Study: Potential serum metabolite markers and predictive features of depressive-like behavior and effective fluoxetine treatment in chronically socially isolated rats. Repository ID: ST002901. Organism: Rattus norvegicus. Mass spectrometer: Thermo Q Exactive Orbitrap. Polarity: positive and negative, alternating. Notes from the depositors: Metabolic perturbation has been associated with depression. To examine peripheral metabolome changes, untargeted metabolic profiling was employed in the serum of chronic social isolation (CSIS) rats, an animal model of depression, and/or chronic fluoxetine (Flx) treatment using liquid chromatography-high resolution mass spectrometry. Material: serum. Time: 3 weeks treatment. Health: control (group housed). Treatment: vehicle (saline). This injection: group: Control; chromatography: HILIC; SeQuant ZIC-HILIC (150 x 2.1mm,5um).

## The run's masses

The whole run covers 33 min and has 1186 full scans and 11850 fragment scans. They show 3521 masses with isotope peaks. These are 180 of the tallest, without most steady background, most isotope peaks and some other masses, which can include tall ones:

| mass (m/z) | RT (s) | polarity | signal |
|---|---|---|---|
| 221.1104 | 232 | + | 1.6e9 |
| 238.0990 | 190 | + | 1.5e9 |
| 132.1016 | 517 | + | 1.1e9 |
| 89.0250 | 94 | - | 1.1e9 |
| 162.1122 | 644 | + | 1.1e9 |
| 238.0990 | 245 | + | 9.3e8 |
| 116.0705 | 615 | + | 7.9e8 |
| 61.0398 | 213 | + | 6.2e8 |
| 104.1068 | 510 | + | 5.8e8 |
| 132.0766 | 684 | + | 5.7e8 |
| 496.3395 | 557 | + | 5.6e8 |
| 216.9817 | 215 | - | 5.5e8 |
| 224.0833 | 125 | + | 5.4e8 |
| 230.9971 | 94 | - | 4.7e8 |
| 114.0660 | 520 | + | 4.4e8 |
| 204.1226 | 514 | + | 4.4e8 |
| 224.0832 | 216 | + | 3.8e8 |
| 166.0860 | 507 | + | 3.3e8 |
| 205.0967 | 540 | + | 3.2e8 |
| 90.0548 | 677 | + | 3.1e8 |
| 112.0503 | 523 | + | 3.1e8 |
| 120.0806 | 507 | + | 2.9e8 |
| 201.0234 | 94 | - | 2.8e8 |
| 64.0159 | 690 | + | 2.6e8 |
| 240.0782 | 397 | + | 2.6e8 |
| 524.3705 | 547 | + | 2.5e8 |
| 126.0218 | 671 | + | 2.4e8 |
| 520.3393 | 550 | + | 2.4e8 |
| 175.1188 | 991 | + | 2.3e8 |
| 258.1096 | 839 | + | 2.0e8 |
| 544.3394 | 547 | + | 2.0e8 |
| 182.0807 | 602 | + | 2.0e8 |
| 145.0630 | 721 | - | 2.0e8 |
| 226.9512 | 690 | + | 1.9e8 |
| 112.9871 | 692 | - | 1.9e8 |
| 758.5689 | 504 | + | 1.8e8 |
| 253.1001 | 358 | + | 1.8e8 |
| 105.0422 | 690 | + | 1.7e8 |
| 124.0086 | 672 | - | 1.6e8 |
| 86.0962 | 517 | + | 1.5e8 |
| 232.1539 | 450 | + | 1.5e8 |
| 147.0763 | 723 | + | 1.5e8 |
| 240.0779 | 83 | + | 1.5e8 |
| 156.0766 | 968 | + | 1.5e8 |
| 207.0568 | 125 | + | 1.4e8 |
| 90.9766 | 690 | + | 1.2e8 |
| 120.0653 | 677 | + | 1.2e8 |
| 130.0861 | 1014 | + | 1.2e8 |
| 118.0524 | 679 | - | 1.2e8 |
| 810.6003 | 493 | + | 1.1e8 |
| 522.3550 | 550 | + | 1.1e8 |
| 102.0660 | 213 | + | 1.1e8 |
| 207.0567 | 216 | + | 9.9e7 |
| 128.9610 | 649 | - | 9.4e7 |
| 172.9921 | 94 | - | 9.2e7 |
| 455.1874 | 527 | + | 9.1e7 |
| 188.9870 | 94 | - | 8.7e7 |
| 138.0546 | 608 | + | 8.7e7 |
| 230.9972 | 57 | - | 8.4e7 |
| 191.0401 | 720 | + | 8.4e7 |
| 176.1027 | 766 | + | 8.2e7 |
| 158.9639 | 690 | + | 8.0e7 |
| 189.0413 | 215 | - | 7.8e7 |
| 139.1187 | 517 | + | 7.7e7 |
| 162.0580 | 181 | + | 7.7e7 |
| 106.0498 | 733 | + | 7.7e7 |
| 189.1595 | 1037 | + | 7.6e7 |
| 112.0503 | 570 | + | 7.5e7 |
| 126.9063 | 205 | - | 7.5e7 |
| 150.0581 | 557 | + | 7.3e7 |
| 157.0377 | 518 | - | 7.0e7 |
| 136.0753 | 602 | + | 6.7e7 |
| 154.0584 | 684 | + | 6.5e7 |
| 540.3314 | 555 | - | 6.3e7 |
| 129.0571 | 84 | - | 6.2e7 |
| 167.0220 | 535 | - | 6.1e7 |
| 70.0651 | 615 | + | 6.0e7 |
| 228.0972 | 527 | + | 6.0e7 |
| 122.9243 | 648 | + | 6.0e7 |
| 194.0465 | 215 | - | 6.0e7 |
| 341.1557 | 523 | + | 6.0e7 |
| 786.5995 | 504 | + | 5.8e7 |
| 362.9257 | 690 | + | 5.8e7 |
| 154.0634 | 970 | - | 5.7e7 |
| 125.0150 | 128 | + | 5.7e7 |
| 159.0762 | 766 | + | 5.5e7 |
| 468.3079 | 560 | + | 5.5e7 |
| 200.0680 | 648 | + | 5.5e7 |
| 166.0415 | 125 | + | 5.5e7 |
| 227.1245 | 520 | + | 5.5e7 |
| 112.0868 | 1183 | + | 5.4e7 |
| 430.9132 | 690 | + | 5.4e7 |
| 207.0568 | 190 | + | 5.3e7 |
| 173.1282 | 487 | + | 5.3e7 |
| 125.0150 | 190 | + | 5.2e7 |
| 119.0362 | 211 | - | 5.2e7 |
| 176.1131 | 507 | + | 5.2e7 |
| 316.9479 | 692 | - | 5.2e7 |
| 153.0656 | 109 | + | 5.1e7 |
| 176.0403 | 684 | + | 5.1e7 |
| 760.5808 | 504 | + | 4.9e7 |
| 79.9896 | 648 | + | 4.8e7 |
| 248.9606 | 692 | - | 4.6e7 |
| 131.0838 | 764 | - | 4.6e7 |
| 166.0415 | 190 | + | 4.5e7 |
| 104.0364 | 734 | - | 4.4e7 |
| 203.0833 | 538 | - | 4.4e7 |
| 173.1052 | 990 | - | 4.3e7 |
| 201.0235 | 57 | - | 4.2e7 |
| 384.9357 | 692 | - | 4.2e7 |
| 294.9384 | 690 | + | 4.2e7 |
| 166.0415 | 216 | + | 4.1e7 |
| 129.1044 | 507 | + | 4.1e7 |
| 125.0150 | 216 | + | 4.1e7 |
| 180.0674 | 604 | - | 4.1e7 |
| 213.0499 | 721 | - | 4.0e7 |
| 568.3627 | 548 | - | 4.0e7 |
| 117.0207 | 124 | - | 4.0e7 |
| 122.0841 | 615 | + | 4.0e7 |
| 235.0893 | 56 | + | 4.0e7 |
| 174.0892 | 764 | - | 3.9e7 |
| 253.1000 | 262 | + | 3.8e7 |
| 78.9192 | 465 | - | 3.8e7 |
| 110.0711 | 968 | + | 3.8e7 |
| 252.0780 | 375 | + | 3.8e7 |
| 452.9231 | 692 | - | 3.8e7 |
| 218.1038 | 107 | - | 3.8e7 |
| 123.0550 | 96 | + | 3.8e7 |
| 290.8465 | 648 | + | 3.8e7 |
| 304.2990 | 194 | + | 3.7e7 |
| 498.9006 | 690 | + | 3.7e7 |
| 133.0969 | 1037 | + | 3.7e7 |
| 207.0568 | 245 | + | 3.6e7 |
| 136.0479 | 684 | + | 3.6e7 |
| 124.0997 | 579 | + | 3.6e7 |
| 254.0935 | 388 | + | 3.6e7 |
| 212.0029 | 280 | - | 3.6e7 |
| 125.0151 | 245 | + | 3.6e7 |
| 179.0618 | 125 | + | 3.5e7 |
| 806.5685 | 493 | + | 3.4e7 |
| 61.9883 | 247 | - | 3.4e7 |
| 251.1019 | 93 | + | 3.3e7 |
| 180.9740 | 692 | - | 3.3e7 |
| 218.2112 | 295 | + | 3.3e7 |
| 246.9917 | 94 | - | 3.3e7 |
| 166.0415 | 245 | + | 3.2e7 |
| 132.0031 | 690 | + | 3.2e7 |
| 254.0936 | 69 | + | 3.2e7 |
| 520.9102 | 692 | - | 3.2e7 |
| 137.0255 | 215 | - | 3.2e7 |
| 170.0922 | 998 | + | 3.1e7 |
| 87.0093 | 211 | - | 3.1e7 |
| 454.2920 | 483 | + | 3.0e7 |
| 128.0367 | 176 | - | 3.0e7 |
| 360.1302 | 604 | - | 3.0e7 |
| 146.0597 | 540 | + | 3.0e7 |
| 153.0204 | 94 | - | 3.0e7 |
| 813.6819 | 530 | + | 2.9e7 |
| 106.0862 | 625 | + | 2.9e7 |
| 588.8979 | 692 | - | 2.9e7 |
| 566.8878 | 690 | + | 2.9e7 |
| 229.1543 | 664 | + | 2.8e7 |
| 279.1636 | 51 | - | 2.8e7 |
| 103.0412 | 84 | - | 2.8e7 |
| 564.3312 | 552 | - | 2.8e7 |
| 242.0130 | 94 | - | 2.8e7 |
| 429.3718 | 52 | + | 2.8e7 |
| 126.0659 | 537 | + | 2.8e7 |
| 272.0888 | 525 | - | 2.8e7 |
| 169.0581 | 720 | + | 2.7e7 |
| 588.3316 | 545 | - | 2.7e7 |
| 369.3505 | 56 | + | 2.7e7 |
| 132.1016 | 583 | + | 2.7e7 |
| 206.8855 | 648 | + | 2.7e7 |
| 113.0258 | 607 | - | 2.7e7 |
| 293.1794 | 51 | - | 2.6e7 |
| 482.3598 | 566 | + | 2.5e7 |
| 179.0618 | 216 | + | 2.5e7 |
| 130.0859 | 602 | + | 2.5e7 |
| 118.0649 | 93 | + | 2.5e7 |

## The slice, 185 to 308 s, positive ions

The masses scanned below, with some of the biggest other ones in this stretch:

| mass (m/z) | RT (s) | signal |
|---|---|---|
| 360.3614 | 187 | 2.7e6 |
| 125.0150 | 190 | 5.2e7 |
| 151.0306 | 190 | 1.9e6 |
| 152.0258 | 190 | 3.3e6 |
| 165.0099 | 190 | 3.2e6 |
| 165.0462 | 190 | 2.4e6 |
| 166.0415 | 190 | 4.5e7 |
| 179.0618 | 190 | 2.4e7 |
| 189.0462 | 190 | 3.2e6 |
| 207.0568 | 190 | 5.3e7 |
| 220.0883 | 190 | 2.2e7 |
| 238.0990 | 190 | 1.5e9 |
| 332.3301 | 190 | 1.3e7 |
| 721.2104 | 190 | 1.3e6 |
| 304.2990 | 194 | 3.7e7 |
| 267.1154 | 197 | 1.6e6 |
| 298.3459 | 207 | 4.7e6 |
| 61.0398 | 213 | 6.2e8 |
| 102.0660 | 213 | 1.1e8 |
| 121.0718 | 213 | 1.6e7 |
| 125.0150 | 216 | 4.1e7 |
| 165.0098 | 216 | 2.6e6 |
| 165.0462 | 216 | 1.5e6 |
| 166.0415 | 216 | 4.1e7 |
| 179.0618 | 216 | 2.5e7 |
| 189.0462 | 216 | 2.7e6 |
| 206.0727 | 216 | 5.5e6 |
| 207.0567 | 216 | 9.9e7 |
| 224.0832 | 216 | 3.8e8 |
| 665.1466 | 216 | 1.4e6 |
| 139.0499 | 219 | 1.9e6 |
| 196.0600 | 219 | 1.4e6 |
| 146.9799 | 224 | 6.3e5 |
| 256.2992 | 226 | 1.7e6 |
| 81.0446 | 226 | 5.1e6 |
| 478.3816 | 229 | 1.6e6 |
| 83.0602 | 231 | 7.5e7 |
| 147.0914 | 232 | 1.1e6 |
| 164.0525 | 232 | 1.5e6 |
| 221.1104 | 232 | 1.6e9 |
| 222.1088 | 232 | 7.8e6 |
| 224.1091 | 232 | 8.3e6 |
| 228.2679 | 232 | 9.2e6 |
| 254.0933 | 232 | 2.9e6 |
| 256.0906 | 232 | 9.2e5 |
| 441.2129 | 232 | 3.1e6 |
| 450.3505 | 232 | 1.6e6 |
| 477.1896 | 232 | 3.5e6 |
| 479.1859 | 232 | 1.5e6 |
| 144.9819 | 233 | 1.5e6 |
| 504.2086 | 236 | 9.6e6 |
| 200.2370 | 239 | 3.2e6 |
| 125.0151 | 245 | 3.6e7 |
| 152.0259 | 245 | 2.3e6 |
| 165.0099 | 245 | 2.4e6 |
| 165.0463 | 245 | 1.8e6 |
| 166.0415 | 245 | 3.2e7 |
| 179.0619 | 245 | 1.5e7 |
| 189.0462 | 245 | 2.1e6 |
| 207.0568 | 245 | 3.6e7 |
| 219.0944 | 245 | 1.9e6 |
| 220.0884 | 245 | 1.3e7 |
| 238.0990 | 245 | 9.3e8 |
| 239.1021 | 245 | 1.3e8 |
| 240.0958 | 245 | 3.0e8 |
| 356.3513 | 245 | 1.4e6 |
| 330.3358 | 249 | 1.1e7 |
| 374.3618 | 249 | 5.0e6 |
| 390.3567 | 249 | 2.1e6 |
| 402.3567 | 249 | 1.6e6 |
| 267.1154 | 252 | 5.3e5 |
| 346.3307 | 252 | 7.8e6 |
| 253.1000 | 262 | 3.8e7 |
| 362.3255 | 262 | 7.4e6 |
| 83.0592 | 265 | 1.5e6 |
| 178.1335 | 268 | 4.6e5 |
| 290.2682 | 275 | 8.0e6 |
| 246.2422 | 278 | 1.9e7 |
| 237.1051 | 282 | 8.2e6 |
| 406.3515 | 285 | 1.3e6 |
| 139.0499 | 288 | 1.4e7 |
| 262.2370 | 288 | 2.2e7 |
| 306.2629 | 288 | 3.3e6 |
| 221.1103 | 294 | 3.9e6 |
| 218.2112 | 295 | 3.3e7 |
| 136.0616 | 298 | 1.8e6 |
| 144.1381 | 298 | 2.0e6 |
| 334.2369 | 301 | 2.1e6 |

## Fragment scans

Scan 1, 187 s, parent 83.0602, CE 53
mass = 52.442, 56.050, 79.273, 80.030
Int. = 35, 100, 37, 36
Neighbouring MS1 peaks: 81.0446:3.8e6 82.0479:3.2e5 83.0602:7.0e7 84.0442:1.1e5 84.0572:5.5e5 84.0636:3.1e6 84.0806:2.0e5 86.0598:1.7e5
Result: The ion is C4H7N2+. This scan alone may not settle the call. Much of the strong signal is not assigned to this ion.

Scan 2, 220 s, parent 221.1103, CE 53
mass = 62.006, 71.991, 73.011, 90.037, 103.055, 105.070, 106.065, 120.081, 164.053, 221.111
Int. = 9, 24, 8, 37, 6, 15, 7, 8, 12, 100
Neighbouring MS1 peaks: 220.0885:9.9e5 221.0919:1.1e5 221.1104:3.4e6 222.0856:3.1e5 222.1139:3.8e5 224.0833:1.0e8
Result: [M+H]+ of Xylazine (C12H16N2S); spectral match. C1(Nc2c(C)cccc2C)=NCCCS1. Compound class: Benzene and substituted derivatives.
Fragment ions:
m/z 62.006 CH4NS+
m/z 71.991 C2H2NS+
m/z 73.011 C3H5S+
m/z 90.037 C3H8NS+
m/z 103.055 C8H7+
m/z 105.070 C8H9+ from *c1c(C)cccc1C
m/z 106.065 C7H8N+
m/z 120.081 C8H10N+ from *Nc1c(C)cccc1C
m/z 164.053 C9H10NS+ loss of C3H7N
m/z 221.111 C12H17N2S+ (precursor)

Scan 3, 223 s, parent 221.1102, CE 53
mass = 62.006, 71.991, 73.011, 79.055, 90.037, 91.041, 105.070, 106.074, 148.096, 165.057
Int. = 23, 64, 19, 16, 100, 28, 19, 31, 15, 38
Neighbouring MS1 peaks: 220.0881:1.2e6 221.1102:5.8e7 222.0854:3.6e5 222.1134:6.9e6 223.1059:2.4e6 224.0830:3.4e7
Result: [M+H]+ of C12H16N2S: Xylazine, Cc1cccc(C)c1NC1=NCCCS1. (p = 0.93). Class: Benzene and substituted derivatives.
Fragment ions:
m/z 62.006 CH4NS+
m/z 71.991 C2H2NS+
m/z 73.011 C3H5S+
m/z 79.055 C6H7+
m/z 90.037 C3H8NS+
m/z 105.070 C8H9+ from *c1c(C)cccc1C
Candidates for C12H16N2S [M+H]+, with the chance of each:
Xylazine, Cc1cccc(C)c1NC1=NCCCS1 0.93
none of these 0.07

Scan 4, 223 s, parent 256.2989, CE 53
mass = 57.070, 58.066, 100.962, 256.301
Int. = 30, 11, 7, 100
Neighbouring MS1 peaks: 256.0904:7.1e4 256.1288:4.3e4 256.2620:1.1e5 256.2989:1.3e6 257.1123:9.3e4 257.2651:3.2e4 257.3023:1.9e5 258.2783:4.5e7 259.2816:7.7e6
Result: The ion is C17H38N+. (p = 0.92). Class: Organonitrogen compounds.
Fragment ions:
m/z 57.070 C4H9+
m/z 58.066 C3H8N+
m/z 256.301 C17H38N+ (precursor)

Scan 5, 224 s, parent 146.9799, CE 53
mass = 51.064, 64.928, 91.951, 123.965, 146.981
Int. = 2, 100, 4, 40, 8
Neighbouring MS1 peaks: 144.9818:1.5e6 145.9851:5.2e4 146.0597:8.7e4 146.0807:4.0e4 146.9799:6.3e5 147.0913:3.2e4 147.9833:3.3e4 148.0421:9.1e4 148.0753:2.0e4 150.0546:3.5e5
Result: Reads as inorganic or metal-containing ion. (p = 0.65)

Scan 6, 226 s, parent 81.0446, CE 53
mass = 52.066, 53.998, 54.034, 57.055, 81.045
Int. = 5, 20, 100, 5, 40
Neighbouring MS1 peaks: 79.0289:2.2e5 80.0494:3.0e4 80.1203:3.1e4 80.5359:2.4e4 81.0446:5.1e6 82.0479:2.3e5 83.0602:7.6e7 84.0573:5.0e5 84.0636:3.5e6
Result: Ion C4H5N2+, likely [M+H]+ of C4H4N2; structure open. (p = 0.88).
Fragment ions:
m/z 54.034 C3H4N+ loss of HCN
m/z 81.045 C4H5N2+ (precursor)
Candidates, with the chance of each:
Pyrimidine, c1cncnc1 as [M+H]+ 0.18
1H-imidazol-5-ylmethanol, OCc1cnc[nH]1 as [M+H-H2O]+ 0.07
Pyrazine, c1cnccn1 as [M+H]+ 0.03
none of these 0.72

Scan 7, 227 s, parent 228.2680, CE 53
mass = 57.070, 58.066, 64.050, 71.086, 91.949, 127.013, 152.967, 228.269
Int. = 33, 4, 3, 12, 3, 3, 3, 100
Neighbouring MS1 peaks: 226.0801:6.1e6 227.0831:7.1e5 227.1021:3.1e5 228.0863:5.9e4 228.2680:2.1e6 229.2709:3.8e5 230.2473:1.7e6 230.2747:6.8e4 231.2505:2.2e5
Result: The ion is C15H34N+. (p = 1.00). Class: Organonitrogen compounds.
Fragment ions:
m/z 57.070 C4H9+
m/z 58.066 C3H8N+
m/z 71.086 C5H11+
m/z 228.269 C15H34N+ (precursor)

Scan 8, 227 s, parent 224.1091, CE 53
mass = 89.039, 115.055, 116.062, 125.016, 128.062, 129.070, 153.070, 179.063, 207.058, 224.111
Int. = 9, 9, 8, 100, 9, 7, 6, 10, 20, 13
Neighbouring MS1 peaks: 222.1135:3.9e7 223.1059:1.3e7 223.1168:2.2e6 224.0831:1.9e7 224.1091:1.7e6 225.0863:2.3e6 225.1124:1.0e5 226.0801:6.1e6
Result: Unknown. The spectrum may be mixed.

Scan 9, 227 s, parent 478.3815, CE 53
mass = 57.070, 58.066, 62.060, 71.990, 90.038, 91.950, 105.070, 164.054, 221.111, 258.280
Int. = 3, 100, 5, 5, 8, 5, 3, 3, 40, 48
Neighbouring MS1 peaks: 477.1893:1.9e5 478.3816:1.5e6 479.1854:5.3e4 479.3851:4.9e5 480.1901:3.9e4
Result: Formula candidates: C28H52N3OS+ 0.20.

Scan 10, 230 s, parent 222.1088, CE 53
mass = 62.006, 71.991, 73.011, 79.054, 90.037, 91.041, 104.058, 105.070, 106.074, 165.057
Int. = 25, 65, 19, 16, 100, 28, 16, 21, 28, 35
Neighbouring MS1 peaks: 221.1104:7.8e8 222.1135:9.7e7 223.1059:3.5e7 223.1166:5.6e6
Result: Unknown. The spectrum may be mixed.

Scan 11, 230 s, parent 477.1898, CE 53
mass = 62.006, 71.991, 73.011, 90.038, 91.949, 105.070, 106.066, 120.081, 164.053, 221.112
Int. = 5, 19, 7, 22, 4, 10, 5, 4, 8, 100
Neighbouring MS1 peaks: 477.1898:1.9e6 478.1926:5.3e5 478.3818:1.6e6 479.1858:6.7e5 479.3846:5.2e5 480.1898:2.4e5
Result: Formula candidates: C20H33N2O9S+ 0.53. Assuming C20H33N2O9S+: peaks explained: 221.112 C12H17N2S+, 164.053 C9H10NS+, 120.081 C8H10N+, 106.066 C7H8N+, 105.070 C8H9+, 90.038 C3H8NS+, 73.011 C3H5S+, 71.991 C2H2NS+, 62.006 CH4NS+.

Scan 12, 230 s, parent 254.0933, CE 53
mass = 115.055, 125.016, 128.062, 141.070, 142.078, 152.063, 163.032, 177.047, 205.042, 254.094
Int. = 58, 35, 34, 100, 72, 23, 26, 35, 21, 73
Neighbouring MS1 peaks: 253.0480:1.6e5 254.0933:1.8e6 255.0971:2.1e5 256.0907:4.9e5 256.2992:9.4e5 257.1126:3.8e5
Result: Ion C13H17ClNO2+, likely [M+H]+ of C13H16ClNO2; structure open. (p = 0.76).
Fragment ions:
m/z 115.055 C9H7+
m/z 125.016 C7H6Cl+
m/z 128.062 C10H8+•
m/z 141.070 C11H9+
m/z 142.078 C11H10+•
m/z 152.063 C12H8+•
m/z 163.032 C10H8Cl+ loss of C3H9NO2
m/z 177.047 C11H10Cl+ loss of C2H7NO2
m/z 205.042 C12H10ClO+
m/z 254.094 C13H17ClNO2+ (precursor)
Candidates for C13H16ClNO2 [M+H]+, with the chance of each:
4-Hydroxyketamine, CNC1(c2ccccc2Cl)CC(O)CCC1=O 0.10
Cyclohexanone, 2-(2-chlorophenyl)-6-hydroxy-2-(methylamino), CNC1(c2ccccc2Cl)CCCC(O)C1=O 0.10
CNC1(c2ccccc2Cl)CCC(O)CC1=O 0.09
none of these 0.71

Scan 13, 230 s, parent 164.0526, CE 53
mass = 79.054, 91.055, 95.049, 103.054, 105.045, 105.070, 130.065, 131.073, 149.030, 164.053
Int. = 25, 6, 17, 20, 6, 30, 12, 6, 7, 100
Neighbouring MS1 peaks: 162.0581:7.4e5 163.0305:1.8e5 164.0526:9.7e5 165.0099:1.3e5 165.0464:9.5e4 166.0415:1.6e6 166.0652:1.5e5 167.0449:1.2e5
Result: The ion is C9H10NS+. (p = 0.97).
Fragment ions:
m/z 79.054 C6H7+ loss of C3H3NS
m/z 91.055 C7H7+ loss of C2H3NS
m/z 103.054 C8H7+ loss of CH3NS
m/z 105.070 C8H9+ loss of CHNS
m/z 130.065 C9H8N+ loss of H2S
m/z 131.073 C9H9N+•
m/z 149.030 C8H7NS+•
m/z 164.053 C9H10NS+ (precursor)

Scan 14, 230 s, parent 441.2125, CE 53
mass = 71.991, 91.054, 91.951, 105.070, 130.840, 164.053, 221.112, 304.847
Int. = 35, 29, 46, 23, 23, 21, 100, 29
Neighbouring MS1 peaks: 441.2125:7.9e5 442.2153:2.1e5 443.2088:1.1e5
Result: Elutes with scan 2, and together they fit one molecule, C12H16N2S, as [M+H]+ there and [2M+H]+ here. The ion is then C24H33N4S2+.
Fragment ions:
m/z 71.991 C2H2NS+
m/z 91.054 C7H7+
m/z 105.070 C8H9+
m/z 164.053 C9H10NS+
m/z 221.112 C12H17N2S+

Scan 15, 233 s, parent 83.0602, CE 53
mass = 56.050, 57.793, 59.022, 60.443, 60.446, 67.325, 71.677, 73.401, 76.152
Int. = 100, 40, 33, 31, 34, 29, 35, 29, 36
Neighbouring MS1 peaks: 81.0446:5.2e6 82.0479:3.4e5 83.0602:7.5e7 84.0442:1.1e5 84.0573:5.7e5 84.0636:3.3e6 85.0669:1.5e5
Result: The ion is C4H7N2+. This scan alone may not settle the call. Much of the strong signal is not assigned to this ion.

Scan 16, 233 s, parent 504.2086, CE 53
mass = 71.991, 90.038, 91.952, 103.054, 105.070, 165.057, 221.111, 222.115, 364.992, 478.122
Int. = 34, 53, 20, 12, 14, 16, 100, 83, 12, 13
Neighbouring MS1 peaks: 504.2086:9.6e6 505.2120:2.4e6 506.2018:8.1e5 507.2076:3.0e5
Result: No confident match or formula.

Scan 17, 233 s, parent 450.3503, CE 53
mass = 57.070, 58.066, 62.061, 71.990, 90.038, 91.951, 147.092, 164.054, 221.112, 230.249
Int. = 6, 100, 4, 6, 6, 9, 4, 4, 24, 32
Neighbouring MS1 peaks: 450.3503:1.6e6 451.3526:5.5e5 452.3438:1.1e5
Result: Formula candidates: C26H48N3OS+ 0.46.

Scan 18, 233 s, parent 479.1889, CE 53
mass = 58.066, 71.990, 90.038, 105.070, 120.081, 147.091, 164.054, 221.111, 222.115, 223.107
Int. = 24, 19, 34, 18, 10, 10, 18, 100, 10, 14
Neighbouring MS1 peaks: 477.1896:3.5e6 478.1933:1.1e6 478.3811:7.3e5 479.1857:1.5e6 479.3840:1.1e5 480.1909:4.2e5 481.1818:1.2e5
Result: Unknown.

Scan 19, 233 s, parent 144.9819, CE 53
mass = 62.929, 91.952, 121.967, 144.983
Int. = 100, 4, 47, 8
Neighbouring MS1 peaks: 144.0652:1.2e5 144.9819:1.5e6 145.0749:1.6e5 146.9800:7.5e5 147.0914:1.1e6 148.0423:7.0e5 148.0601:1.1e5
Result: Reads as inorganic or metal-containing ion. (p = 0.80)

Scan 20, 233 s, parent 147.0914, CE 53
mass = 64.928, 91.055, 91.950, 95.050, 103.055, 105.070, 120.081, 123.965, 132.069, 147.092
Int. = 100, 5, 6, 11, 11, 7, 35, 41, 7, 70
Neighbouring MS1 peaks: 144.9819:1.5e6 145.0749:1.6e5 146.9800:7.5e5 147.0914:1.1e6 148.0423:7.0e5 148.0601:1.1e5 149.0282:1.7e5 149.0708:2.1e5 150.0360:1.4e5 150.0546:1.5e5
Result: Ion formula probably C9H11N2+. Much of the strong signal is not assigned to this ion.

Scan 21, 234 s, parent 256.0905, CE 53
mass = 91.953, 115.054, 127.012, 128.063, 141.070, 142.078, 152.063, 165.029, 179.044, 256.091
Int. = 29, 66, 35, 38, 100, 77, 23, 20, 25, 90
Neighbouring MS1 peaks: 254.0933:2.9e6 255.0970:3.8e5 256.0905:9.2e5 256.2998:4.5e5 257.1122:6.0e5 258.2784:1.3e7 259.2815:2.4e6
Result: Ion formula probably C13H17ClNO2+. What was isolated is the M+2 isotope of that ion. (p = 0.64)

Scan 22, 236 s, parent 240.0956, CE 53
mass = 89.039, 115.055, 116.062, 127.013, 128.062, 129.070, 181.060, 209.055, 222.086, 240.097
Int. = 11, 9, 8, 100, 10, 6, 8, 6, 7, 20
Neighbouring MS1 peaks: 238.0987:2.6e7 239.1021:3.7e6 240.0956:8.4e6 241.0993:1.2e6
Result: The ion is C13H17ClNO+. What was isolated is the M+2 isotope of that ion.

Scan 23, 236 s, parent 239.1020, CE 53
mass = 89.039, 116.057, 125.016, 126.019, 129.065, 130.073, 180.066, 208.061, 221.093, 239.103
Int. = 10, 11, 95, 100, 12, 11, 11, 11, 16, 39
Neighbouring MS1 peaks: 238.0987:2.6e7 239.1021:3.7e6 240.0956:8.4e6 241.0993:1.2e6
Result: The ion is C13H17ClNO+. What was isolated is the M+1 isotope of that ion.

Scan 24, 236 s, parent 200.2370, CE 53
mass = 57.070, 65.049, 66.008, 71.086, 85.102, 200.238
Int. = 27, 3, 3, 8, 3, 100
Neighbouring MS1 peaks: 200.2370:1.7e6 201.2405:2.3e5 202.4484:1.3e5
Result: The ion is C13H30N+. (p = 1.00). Class: Organonitrogen compounds.
Fragment ions:
m/z 57.070 C4H9+
m/z 71.086 C5H11+
m/z 85.102 C6H13+
m/z 200.238 C13H30N+ (precursor)

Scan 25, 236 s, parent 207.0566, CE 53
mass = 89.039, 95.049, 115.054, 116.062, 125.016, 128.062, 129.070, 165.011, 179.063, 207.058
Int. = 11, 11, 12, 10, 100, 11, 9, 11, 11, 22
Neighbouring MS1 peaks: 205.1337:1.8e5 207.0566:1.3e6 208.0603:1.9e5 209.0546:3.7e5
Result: The ion is C12H12ClO+. (p = 0.99).
Fragment ions:
m/z 89.039 C7H5+
m/z 95.049 C6H7O+
m/z 115.054 C9H7+ loss of C3H5ClO
m/z 125.016 C7H6Cl+ loss of C5H6O
m/z 128.062 C10H8+•
m/z 129.070 C10H9+ loss of C2H3ClO
m/z 165.011 C9H6ClO+ loss of C3H6
m/z 179.063 C11H12Cl+ loss of CO
m/z 207.058 C12H12ClO+ (precursor)
Candidates for C12H13ClO2 [M+H-H2O]+, with the chance of each:
2-(2-chlorophenyl)-2-hydroxycyclohexan-1-one, O=C1CCCCC1(O)c1ccccc1Cl 0.15
none of these 0.85

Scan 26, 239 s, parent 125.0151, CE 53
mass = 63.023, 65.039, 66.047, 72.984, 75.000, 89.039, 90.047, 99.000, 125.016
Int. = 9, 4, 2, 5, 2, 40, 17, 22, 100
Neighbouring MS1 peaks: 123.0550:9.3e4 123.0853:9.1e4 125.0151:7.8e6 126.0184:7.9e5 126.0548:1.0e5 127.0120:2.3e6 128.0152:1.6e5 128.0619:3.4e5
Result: Elutes with scan 25, which has this ion among its fragments, so it may be a piece formed before the scan. Going by this scan only: The ion is C7H6Cl+. (p = 0.99).
Fragment ions:
m/z 63.023 C5H3+ loss of C2H3Cl
m/z 65.039 C5H5+ loss of C2HCl
m/z 72.984 C3H2Cl+ loss of C4H4
m/z 75.000 C3H4Cl+ loss of C4H2
m/z 89.039 C7H5+ loss of HCl
m/z 90.047 C7H6+•
m/z 99.000 C5H4Cl+ loss of C2H2
m/z 125.016 C7H6Cl+ (precursor)

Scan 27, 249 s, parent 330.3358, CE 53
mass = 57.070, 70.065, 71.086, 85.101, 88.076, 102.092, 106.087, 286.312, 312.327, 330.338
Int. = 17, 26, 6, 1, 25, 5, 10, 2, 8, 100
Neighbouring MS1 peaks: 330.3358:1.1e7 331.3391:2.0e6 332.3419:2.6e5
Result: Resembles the [M+H]+ spectrum of Lauryldiethanolamine (CCCCCCCCCCCCN(CCO)CCO, m/z 274.2741); the precursor differs by +C4H8. So [M+H]+ of C20H43NO2. Suggests C4H8 more (longer chain).
Fragment ions:
m/z 57.070 C4H9+
m/z 70.065 C4H8N+
m/z 71.086 C5H11+
m/z 85.101 C6H13+
m/z 88.076 C4H10NO+
m/z 102.092 C5H12NO+
m/z 106.087 C4H12NO2+
m/z 286.312 C18H40NO+ loss of C2H4O
m/z 312.327 C20H42NO+ loss of H2O
m/z 330.338 C20H44NO2+ (precursor)

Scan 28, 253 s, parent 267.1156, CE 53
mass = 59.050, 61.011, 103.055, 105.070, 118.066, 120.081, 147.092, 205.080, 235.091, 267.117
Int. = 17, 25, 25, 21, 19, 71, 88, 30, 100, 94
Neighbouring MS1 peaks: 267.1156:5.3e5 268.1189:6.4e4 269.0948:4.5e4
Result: Ion C13H19N2O2S+, likely [M+H]+ of C13H18N2O2S; structure open. (p = 0.92). Class: Benzene and substituted derivatives.
Fragment ions:
m/z 59.050 C3H7O+
m/z 61.011 C2H5S+
m/z 103.055 C8H7+
m/z 105.070 C8H9+
m/z 118.066 C8H8N+
m/z 120.081 C8H10N+
m/z 147.092 C9H11N2+
m/z 205.080 C11H13N2S+ loss of C2H6O2
m/z 235.091 C12H15N2OS+ loss of CH4O
m/z 267.117 C13H19N2O2S+ (precursor)

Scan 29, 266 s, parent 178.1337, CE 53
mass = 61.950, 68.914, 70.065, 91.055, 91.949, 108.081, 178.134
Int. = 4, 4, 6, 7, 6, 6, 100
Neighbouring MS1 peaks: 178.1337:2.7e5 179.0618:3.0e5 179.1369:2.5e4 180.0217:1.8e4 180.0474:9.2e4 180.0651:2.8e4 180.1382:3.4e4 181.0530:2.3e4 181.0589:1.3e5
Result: Ion C10H16N3+, likely [M+H]+ of C10H15N3; structure open. (p = 0.90).
Fragment ions:
m/z 70.065 C4H8N+
m/z 91.055 C7H7+ loss of C3H9N3
m/z 108.081 C7H10N+ loss of C3H6N2
m/z 178.134 C10H16N3+ (precursor)
Candidates for C10H15N3 [M+H]+, with the chance of each:
Bethanidine, CN=C(NC)NCc1ccccc1 0.49
N'-benzyl-N-(dimethylamino)methanimidamide, CN(C)NC=NCc1ccccc1 0.03
2-benzyl-1,1-dimethylguanidine, CN(C)C(N)=NCc1ccccc1 0.03
none of these 0.45

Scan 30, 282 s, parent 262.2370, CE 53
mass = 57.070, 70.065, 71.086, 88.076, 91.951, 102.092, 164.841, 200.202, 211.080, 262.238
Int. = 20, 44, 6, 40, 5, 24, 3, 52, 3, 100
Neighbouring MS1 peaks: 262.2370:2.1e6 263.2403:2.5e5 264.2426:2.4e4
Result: The ion is C14H32NO3+. (p = 1.00). Class: Organonitrogen compounds.
Fragment ions:
m/z 57.070 C4H9+
m/z 70.065 C4H8N+
m/z 71.086 C5H11+
m/z 88.076 C4H10NO+
m/z 102.092 C5H12NO+
m/z 200.202 C12H26NO+ loss of C2H6O2
m/z 262.238 C14H32NO3+ (precursor)

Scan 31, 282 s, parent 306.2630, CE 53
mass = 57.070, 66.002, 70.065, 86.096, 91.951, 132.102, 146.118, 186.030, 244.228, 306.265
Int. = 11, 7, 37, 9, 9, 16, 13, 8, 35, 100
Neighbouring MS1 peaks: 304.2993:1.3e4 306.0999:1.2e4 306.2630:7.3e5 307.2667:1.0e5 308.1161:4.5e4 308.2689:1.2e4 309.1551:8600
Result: Ion C16H36NO4+, likely [M+H]+ of C16H35NO4; structure open. (p = 0.92).
Fragment ions:
m/z 57.070 C4H9+
m/z 70.065 C4H8N+
m/z 86.096 C5H12N+
m/z 132.102 C6H14NO2+
m/z 146.118 C7H16NO2+
m/z 244.228 C14H30NO2+ loss of C2H6O2
m/z 306.265 C16H36NO4+ (precursor)
Candidates for C16H35NO4 [M+H]+, with the chance of each:
2-[2-[2-(2-hydroxyethoxy)ethyl-octylamino]ethoxy]ethanol, CCCCCCCCN(CCOCCO)CCOCCO 0.48
none of these 0.52

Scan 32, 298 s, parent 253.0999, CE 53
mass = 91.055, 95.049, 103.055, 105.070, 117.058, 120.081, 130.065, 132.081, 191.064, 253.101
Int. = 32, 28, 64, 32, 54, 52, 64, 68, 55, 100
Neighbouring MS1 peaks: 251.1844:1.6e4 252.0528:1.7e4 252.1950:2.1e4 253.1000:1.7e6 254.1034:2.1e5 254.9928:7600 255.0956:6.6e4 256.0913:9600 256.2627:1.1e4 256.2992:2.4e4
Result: Ion C12H17N2O2S+, likely [M+H]+ of C12H16N2O2S; structure open. (p = 0.92).
Fragment ions:
m/z 91.055 C7H7+
m/z 95.049 C6H7O+
m/z 103.055 C8H7+
m/z 105.070 C8H9+
m/z 117.058 C8H7N+•
m/z 120.081 C8H10N+
m/z 130.065 C9H8N+
m/z 132.081 C9H10N+
m/z 191.064 C10H11N2S+ loss of C2H6O2
m/z 253.101 C12H17N2O2S+ (precursor)

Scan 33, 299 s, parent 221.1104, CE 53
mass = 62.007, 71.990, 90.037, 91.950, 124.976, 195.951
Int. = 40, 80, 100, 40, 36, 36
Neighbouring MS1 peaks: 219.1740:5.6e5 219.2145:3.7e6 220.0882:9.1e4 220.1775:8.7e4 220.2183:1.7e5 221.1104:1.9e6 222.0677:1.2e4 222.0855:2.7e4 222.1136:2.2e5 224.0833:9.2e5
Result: Xylazine, Cc1cccc(C)c1NC1=NCCCS1 or a close isomer (C12H16N2S, [M+H]+). (p = 0.91). Class: Benzene and substituted derivatives.
Fragment ions:
m/z 62.007 CH4NS+
m/z 71.990 C2H2NS+
m/z 90.037 C3H8NS+
Candidates for C12H16N2S [M+H]+, with the chance of each:
Xylazine, Cc1cccc(C)c1NC1=NCCCS1 0.45
none of these 0.55

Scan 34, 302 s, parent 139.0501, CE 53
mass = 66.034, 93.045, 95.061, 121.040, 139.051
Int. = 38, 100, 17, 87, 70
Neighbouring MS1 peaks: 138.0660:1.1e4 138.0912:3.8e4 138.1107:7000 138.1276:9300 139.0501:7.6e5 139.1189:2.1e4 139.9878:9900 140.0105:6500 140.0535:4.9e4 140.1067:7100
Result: Ion C6H7N2O2+, likely [M+H]+ of C6H6N2O2; structure open. (p = 0.99).
Fragment ions:
m/z 66.034 C4H4N+ loss of C2H3NO2
m/z 93.045 C5H5N2+ loss of CH2O2
m/z 95.061 C5H7N2+ loss of CO2
m/z 121.040 C6H5N2O+ loss of H2O
m/z 139.051 C6H7N2O2+ (precursor)
Candidates for C6H6N2O2 [M+H]+, with the chance of each:
Urocanic acid, O=C(O)C=Cc1cnc[nH]1 0.28
2-aminonicotinic acid, Nc1ncccc1C(=O)O 0.09
none of these 0.63

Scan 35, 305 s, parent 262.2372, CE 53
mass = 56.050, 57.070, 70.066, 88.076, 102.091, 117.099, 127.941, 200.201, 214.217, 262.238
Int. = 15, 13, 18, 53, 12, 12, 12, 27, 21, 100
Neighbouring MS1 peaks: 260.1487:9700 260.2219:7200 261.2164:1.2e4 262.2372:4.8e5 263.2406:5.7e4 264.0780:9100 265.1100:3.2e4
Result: The ion is C14H32NO3+. (p = 0.99). Class: Organonitrogen compounds.
Fragment ions:
m/z 56.050 C3H6N+
m/z 57.070 C4H9+
m/z 70.066 C4H8N+
m/z 88.076 C4H10NO+
m/z 102.091 C5H12NO+
m/z 200.201 C12H26NO+ loss of C2H6O2
m/z 214.217 C13H28NO+ loss of CH4O2
m/z 262.238 C14H32NO3+ (precursor)

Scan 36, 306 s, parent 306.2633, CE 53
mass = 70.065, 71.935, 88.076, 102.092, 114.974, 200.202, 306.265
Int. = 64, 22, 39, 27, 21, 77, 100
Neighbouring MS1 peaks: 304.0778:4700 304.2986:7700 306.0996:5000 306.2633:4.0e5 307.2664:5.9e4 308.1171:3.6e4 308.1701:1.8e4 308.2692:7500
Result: Ion C16H36NO4+, likely [M+H]+ of C16H35NO4; structure open. (p = 0.95). Class: Organonitrogen compounds.
Fragment ions:
m/z 70.065 C4H8N+
m/z 88.076 C4H10NO+
m/z 102.092 C5H12NO+
m/z 200.202 C12H26NO+
m/z 306.265 C16H36NO4+ (precursor)

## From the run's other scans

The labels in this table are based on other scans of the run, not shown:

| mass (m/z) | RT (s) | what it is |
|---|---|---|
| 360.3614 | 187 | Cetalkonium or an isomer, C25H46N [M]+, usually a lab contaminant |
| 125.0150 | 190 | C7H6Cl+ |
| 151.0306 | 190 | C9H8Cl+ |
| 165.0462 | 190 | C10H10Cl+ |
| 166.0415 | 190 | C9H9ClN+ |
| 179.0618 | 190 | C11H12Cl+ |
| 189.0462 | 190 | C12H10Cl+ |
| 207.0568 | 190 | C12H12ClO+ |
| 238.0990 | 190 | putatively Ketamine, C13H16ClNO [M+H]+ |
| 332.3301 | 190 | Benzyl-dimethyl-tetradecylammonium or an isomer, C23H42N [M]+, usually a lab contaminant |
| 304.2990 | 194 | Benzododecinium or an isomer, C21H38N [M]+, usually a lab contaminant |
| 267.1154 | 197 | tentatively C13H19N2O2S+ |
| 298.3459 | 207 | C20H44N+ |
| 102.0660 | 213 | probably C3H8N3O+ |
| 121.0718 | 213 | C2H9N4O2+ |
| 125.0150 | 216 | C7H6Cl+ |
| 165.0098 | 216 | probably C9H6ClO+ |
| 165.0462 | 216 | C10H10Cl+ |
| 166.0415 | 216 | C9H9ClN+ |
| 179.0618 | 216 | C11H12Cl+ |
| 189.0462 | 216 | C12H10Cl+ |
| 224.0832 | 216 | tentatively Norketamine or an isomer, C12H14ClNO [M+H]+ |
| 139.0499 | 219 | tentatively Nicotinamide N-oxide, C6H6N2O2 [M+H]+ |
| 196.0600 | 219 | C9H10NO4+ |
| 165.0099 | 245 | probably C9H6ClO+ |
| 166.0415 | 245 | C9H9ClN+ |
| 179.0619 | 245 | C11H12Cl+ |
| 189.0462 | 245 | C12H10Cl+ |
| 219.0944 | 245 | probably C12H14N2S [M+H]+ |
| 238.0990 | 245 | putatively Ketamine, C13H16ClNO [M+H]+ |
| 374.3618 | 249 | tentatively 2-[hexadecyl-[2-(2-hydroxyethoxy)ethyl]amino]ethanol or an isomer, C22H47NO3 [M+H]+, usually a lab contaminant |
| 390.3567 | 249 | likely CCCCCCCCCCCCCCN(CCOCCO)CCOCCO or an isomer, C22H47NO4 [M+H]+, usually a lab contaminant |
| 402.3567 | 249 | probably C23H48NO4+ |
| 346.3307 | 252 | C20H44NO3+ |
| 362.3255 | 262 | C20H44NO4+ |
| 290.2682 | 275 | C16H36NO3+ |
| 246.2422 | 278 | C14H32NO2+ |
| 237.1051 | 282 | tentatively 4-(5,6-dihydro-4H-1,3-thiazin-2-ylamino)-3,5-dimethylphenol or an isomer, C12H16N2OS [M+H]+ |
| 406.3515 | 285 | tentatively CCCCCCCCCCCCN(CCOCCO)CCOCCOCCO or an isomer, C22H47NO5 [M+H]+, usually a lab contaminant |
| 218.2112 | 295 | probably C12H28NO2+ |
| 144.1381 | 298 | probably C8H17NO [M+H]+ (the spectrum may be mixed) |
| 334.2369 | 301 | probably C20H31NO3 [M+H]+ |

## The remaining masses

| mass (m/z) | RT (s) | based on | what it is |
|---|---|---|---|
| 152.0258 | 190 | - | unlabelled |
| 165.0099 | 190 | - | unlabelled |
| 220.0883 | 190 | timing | probably [M+H-H2O]+ of the molecule that gives 238.0990 (putatively Ketamine) |
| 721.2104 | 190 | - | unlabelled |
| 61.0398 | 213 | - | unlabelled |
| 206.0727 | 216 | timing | probably [M+H-H2O]+ of the molecule that gives 224.0832 (tentatively Norketamine or an isomer) |
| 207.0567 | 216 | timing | probably [M+H-NH3]+ of the molecule that gives 224.0832 (tentatively Norketamine or an isomer) |
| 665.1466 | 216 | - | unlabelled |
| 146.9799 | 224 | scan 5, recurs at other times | probably an inorganic or metal-containing ion (perhaps background, or a peak's tail) |
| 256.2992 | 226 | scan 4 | C17H38N+ |
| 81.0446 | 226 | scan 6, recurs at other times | probably C4H4N2 [M+H]+ (perhaps background, or a peak's tail) |
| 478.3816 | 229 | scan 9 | unlabelled |
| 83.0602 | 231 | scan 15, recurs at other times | probably C4H7N2+ (the spectrum may be mixed) (perhaps background, or a peak's tail) |
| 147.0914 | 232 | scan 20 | tentatively C9H11N2+ (the spectrum may be mixed) |
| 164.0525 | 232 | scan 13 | C9H10NS+ |
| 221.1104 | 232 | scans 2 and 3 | putatively Xylazine, C12H16N2S [M+H]+ |
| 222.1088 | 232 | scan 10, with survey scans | probably an isotope peak of 221.1104 |
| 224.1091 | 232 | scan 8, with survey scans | probably an isotope peak of 221.1104 |
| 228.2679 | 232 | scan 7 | C15H34N+ |
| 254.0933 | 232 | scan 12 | probably C13H16ClNO2 [M+H]+ |
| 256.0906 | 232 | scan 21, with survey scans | probably an isotope peak of 254.0933 |
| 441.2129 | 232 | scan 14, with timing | probably [2M+H]+ of the molecule that gives 221.1104 (putatively Xylazine) |
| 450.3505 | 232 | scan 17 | unlabelled |
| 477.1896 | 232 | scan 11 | unlabelled |
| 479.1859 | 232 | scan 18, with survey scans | probably an isotope peak of 477.1896 |
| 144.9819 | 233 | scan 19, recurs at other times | probably an inorganic or metal-containing ion (perhaps background, or a peak's tail) |
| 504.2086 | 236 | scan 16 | unlabelled |
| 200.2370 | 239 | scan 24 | C13H30N+ |
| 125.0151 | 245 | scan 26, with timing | C7H6Cl+, probably an in-source fragment of the molecule that gives 207.0568 (C12H12ClO+) |
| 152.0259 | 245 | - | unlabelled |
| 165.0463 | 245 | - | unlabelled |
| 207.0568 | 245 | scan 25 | C12H12ClO+ |
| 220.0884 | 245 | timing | probably [M+H-H2O]+ of the molecule that gives 238.0990 (putatively Ketamine) |
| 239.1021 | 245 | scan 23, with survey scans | probably an isotope peak of 238.0990 |
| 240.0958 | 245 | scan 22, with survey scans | probably an isotope peak of 238.0990 |
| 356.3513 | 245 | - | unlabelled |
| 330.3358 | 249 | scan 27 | probably C20H43NO2 [M+H]+ |
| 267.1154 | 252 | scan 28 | probably C13H18N2O2S [M+H]+ |
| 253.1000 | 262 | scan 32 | probably C12H16N2O2S [M+H]+ |
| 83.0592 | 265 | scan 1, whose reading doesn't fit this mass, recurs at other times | unlabelled (perhaps background, or a peak's tail) |
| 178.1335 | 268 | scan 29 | probably C10H15N3 [M+H]+ |
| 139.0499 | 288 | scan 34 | probably C6H6N2O2 [M+H]+ |
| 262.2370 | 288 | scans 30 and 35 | C14H32NO3+ |
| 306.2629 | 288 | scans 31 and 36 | probably C16H35NO4 [M+H]+ |
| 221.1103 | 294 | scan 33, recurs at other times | Xylazine or an isomer, C12H16N2S [M+H]+ (perhaps background, or a peak's tail) |
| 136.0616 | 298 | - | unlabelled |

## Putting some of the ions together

- At 190 s, 2 masses probably come from one molecule, putatively Ketamine (C13H16ClNO): 238.0990 [M+H]+ and 220.0883 [M+H-H2O]+.
- At 216 s, 3 masses probably come from one molecule, tentatively Norketamine or an isomer (C12H14ClNO): 224.0832 [M+H]+, 206.0727 [M+H-H2O]+ and 207.0567 [M+H-NH3]+.
- At 232 s, 2 masses probably come from one molecule, putatively Xylazine (C12H16N2S): 221.1104 [M+H]+ and 441.2129 [2M+H]+.
- At 245 s, 2 masses probably come from one molecule, putatively Ketamine (C13H16ClNO): 238.0990 [M+H]+ and 220.0884 [M+H-H2O]+.